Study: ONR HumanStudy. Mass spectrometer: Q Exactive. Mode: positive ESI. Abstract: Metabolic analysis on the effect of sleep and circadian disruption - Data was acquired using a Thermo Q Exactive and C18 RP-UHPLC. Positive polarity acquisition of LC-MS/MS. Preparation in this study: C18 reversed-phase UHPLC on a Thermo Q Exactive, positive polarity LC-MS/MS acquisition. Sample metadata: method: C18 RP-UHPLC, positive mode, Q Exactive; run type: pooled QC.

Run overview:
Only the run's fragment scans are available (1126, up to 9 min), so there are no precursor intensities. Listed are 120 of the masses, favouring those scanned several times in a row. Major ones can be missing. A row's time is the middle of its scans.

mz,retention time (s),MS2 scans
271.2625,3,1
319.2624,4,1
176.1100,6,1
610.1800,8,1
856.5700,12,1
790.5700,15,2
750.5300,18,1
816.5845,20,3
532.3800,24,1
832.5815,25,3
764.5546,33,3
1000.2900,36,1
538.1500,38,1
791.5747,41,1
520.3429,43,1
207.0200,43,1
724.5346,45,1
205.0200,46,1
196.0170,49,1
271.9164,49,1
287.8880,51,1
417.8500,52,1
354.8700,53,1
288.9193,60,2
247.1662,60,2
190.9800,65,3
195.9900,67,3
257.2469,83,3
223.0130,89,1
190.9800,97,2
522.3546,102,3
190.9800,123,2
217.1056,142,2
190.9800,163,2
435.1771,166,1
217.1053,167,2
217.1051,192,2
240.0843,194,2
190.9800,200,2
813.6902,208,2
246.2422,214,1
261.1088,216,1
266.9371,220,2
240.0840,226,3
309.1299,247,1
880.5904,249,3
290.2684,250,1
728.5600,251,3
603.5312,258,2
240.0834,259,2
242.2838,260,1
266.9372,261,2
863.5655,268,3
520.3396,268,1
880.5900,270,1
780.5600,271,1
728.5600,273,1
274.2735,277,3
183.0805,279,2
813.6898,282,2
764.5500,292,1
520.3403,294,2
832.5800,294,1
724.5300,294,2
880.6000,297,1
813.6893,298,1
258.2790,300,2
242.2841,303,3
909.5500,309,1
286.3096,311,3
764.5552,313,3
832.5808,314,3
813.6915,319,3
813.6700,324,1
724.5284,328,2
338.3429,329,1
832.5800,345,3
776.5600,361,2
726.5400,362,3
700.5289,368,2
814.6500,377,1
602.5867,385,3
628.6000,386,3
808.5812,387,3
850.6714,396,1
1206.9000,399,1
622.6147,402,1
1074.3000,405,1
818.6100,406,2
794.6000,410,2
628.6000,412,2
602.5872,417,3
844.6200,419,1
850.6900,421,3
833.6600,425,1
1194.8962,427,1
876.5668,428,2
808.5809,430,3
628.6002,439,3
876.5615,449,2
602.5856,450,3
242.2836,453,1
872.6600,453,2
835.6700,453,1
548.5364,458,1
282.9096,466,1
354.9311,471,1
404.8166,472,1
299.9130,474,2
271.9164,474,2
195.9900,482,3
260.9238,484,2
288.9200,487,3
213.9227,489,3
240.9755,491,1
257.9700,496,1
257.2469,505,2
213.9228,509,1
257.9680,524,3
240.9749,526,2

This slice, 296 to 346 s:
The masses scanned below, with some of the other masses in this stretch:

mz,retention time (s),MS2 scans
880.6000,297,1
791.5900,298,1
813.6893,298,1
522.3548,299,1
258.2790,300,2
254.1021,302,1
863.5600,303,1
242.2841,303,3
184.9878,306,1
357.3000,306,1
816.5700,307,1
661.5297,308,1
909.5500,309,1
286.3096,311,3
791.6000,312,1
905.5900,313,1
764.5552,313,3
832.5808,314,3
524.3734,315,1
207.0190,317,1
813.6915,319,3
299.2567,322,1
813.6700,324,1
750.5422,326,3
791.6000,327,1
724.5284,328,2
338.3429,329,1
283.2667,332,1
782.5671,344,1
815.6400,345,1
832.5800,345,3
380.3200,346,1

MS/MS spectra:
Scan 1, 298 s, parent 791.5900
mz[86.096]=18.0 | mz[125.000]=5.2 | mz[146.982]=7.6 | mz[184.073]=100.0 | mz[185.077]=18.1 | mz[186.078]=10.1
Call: Fragment formulas: 184.073 C5H15NO4P+, 86.096 C5H12N+. Ion formula probably C42H84N2O9P+.

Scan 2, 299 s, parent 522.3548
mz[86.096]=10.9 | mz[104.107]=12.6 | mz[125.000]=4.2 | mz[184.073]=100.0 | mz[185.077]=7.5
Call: Fragment formulas: 184.073 C5H15NO4P+, 125.000 C2H6O4P+, 104.107 C5H14NO+, 86.096 C5H12N+. Level 3: LPC 18:1 | C26H52NO7P | [M+H]+.

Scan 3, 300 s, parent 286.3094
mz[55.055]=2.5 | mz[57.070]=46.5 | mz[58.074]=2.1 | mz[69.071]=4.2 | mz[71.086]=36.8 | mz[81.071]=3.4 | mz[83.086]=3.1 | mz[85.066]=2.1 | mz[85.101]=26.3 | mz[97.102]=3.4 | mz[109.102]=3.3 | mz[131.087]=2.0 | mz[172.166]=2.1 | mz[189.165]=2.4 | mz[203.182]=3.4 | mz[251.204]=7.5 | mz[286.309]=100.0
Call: Fragments: 85.101 C6H13+, 71.086 C5H11+, 69.071 C5H9+, 57.070 C4H9+. Composition C18H40NO+; not identified further.

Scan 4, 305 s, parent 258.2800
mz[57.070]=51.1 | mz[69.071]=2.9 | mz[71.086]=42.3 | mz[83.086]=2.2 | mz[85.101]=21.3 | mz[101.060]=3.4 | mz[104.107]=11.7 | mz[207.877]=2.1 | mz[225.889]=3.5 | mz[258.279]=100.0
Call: Fragment formulas: 104.107 C5H14NO+, 85.101 C6H13+, 71.086 C5H11+, 57.070 C4H9+. Ion C16H36NO+, likely [M+H]+ of C16H35NO; structure open.

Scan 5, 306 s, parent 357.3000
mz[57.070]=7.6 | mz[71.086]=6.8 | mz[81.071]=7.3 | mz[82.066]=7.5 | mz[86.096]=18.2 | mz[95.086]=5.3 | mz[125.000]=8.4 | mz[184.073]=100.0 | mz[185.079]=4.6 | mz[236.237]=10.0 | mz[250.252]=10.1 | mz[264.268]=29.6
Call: Fragments with one fitting formula: 86.096 C5H12N+, 82.066 C5H8N+, 81.071 C6H9+, 71.086 C5H11+, 57.070 C4H9+. No confident formula. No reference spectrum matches.

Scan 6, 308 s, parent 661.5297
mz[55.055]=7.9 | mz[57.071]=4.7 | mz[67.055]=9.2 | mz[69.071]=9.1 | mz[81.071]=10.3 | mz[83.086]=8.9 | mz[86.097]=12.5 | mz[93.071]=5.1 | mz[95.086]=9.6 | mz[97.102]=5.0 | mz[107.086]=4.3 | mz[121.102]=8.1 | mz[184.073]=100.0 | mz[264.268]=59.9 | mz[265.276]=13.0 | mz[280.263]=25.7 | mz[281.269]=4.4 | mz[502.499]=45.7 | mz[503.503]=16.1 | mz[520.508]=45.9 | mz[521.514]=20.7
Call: Assigned ions: 520.508 C34H66NO2+, 264.268 C18H34N+, 184.073 C5H15NO4P+. Formula only (level 4): ion C36H74N2O6P+; adduct uncertain.

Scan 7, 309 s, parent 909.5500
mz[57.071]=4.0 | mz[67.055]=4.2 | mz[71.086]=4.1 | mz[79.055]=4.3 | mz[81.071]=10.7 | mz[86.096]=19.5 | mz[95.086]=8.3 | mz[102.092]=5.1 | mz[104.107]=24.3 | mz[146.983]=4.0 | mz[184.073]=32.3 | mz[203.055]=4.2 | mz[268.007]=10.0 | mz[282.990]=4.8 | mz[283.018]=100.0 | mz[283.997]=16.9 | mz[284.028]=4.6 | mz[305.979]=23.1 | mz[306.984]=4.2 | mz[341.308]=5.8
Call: Fragments with one fitting formula: 104.107 C5H14NO+, 102.092 C5H12NO+, 95.086 C7H11+, 86.096 C5H12N+, 81.071 C6H9+. Possible markers: 104.107 (choline). No confident formula. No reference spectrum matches.

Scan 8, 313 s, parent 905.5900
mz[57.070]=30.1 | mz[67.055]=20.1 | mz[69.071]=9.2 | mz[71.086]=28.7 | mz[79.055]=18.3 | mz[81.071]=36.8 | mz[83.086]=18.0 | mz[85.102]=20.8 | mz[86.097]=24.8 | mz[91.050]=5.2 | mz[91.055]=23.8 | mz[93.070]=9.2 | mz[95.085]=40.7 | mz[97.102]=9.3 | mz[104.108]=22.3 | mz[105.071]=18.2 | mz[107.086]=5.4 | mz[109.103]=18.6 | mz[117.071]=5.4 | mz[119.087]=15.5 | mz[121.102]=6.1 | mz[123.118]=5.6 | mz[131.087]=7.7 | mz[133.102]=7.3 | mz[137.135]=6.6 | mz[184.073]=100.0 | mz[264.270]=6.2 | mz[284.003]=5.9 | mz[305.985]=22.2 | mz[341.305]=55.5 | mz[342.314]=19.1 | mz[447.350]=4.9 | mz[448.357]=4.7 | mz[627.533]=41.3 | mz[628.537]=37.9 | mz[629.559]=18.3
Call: Ion formula probably C47H87NO13P+. The selected precursor is its M+1 isotope peak.

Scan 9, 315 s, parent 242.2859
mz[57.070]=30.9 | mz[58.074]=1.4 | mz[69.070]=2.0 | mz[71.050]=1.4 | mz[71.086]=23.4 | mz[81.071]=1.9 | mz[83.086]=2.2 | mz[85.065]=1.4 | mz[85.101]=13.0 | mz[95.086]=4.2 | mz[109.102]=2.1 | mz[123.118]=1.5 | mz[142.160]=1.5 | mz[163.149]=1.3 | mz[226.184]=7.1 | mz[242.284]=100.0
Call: Fragments: 85.101 C6H13+, 71.086 C5H11+, 57.070 C4H9+. Composition C16H36N+; not identified further. Likely class: Organonitrogen compounds.

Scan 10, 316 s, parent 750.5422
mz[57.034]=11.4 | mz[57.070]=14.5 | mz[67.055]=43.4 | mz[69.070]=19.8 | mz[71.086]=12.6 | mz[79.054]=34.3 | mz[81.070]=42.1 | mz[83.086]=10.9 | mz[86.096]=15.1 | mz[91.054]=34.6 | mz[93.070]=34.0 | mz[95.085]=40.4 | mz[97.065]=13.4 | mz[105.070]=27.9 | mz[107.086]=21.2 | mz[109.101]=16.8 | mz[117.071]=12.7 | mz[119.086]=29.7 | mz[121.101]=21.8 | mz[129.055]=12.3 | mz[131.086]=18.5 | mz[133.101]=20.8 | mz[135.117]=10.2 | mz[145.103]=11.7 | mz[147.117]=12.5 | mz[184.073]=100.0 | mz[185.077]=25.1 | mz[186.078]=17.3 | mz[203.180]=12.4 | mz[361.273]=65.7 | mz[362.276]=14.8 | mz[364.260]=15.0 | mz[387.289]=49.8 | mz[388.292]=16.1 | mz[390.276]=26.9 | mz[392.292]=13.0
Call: Peaks explained: 387.289 C25H39O3+, 361.273 C23H37O3+, 184.073 C5H15NO4P+. Composition C43H77NO7P+; not identified further. Likely class: Glycerophospholipids.

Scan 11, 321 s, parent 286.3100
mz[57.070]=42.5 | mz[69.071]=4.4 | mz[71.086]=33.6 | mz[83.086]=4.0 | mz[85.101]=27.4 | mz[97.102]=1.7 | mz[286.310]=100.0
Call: Composition C18H40NO+; not identified further.

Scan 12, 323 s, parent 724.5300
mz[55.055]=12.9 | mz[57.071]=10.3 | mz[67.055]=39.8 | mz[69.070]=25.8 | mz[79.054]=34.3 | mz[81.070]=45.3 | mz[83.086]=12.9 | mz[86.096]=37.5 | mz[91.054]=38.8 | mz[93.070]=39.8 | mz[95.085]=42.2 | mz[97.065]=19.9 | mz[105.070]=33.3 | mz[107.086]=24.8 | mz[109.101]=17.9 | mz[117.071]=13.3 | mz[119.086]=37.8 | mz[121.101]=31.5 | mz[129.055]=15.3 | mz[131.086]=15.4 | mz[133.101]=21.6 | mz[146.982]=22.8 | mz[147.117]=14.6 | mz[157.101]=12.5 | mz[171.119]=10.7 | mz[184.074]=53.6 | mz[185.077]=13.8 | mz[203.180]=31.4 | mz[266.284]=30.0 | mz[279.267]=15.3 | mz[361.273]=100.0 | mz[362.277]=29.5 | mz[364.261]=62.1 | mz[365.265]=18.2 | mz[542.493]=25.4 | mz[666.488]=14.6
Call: Peaks explained: 361.273 C23H37O3+, 184.074 C5H15NO4P+, 81.070 C6H9+. Composition C41H75NO7P+; not identified further. Likely class: Glycerophospholipids.

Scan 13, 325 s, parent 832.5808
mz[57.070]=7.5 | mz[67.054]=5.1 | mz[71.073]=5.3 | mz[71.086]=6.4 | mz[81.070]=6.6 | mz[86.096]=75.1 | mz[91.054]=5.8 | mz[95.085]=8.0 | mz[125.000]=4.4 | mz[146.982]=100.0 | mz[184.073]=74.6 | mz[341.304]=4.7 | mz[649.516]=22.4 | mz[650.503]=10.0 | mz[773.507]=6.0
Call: Assigned product ions: 146.982 C2H5NaO4P+, 95.085 C7H11+, 86.096 C5H12N+, 57.070 C4H9+. Ion formula probably C46H84NNaO8P+. Likely class: Glycerophospholipids.

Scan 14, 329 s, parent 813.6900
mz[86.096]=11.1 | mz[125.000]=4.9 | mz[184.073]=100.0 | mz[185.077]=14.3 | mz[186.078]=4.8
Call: Fragment formulas: 184.073 C5H15NO4P+, 125.000 C2H6O4P+, 86.096 C5H12N+. Lipid SM 42:2;O2 (C47H93N2O6P, [M+H]+); chains and positions are not fixed.

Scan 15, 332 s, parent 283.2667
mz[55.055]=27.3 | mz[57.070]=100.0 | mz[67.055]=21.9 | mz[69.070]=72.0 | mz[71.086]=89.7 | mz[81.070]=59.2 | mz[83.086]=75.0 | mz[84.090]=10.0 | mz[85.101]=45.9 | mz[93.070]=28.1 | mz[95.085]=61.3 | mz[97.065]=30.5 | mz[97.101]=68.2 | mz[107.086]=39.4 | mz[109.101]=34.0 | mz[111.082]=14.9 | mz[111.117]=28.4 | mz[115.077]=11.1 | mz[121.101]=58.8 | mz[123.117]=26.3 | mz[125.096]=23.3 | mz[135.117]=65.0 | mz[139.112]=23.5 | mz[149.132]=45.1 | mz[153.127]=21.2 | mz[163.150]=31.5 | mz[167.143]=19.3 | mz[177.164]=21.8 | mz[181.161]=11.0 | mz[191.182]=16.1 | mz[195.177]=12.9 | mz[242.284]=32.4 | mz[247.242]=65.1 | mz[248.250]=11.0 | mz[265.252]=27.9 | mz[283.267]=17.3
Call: Fragments with one fitting formula: 83.086 C6H11+, 81.070 C6H9+, 71.086 C5H11+, 69.070 C5H9+, 57.070 C4H9+. No confident formula. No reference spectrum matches.

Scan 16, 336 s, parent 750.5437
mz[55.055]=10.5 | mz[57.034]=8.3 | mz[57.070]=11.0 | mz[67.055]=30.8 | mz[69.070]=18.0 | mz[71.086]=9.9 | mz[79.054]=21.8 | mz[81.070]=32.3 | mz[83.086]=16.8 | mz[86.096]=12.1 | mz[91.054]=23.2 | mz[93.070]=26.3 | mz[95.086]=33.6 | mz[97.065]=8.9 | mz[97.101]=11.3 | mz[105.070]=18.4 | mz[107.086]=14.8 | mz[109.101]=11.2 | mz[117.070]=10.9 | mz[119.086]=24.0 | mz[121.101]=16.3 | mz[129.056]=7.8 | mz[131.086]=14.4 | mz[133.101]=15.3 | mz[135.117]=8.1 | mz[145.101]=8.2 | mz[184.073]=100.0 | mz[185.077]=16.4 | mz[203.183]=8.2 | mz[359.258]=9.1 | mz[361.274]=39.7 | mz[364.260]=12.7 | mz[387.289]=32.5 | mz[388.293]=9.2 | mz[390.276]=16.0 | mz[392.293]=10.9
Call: Assigned product ions: 361.274 C23H37O3+, 184.073 C5H15NO4P+, 95.086 C7H11+. Composition C43H77NO7P+; not identified further. Likely class: Glycerophospholipids.

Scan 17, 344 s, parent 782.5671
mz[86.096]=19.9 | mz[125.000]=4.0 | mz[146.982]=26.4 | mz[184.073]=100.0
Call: Assigned ions: 146.982 C2H5NaO4P+, 86.096 C5H12N+. Composition C42H82NNaO8P+; not identified further. Likely class: Glycerophospholipids.

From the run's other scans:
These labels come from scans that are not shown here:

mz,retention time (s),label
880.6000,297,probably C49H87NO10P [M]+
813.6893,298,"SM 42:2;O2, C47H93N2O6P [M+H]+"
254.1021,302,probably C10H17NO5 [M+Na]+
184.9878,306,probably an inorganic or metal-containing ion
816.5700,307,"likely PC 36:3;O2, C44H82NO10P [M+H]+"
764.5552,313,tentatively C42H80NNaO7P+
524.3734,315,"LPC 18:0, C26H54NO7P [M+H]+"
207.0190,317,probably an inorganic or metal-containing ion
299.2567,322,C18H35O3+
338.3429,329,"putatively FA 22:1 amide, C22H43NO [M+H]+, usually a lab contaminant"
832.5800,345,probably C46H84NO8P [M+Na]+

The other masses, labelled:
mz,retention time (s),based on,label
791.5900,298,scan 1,tentatively C42H84N2O9P+
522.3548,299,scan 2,"LPC 18:1, C26H52NO7P [M+H]+"
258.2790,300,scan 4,probably C16H35NO [M+H]+
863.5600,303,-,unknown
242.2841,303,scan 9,C16H36N+
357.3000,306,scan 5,unknown
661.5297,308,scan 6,C36H74N2O6P+
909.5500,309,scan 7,unknown
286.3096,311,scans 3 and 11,C18H40NO+
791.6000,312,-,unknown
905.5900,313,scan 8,perhaps an isotope peak of C47H87NO13P+
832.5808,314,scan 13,tentatively C46H84NNaO8P+
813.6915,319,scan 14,"SM 42:2;O2, C47H93N2O6P [M+H]+"
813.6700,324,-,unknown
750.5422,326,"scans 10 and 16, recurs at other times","C43H77NO7P+ (perhaps background, or a peak's tail)"
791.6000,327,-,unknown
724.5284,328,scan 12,C41H75NO7P+
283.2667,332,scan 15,unknown
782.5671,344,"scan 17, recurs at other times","C42H82NNaO8P+ (perhaps background, or a peak's tail)"
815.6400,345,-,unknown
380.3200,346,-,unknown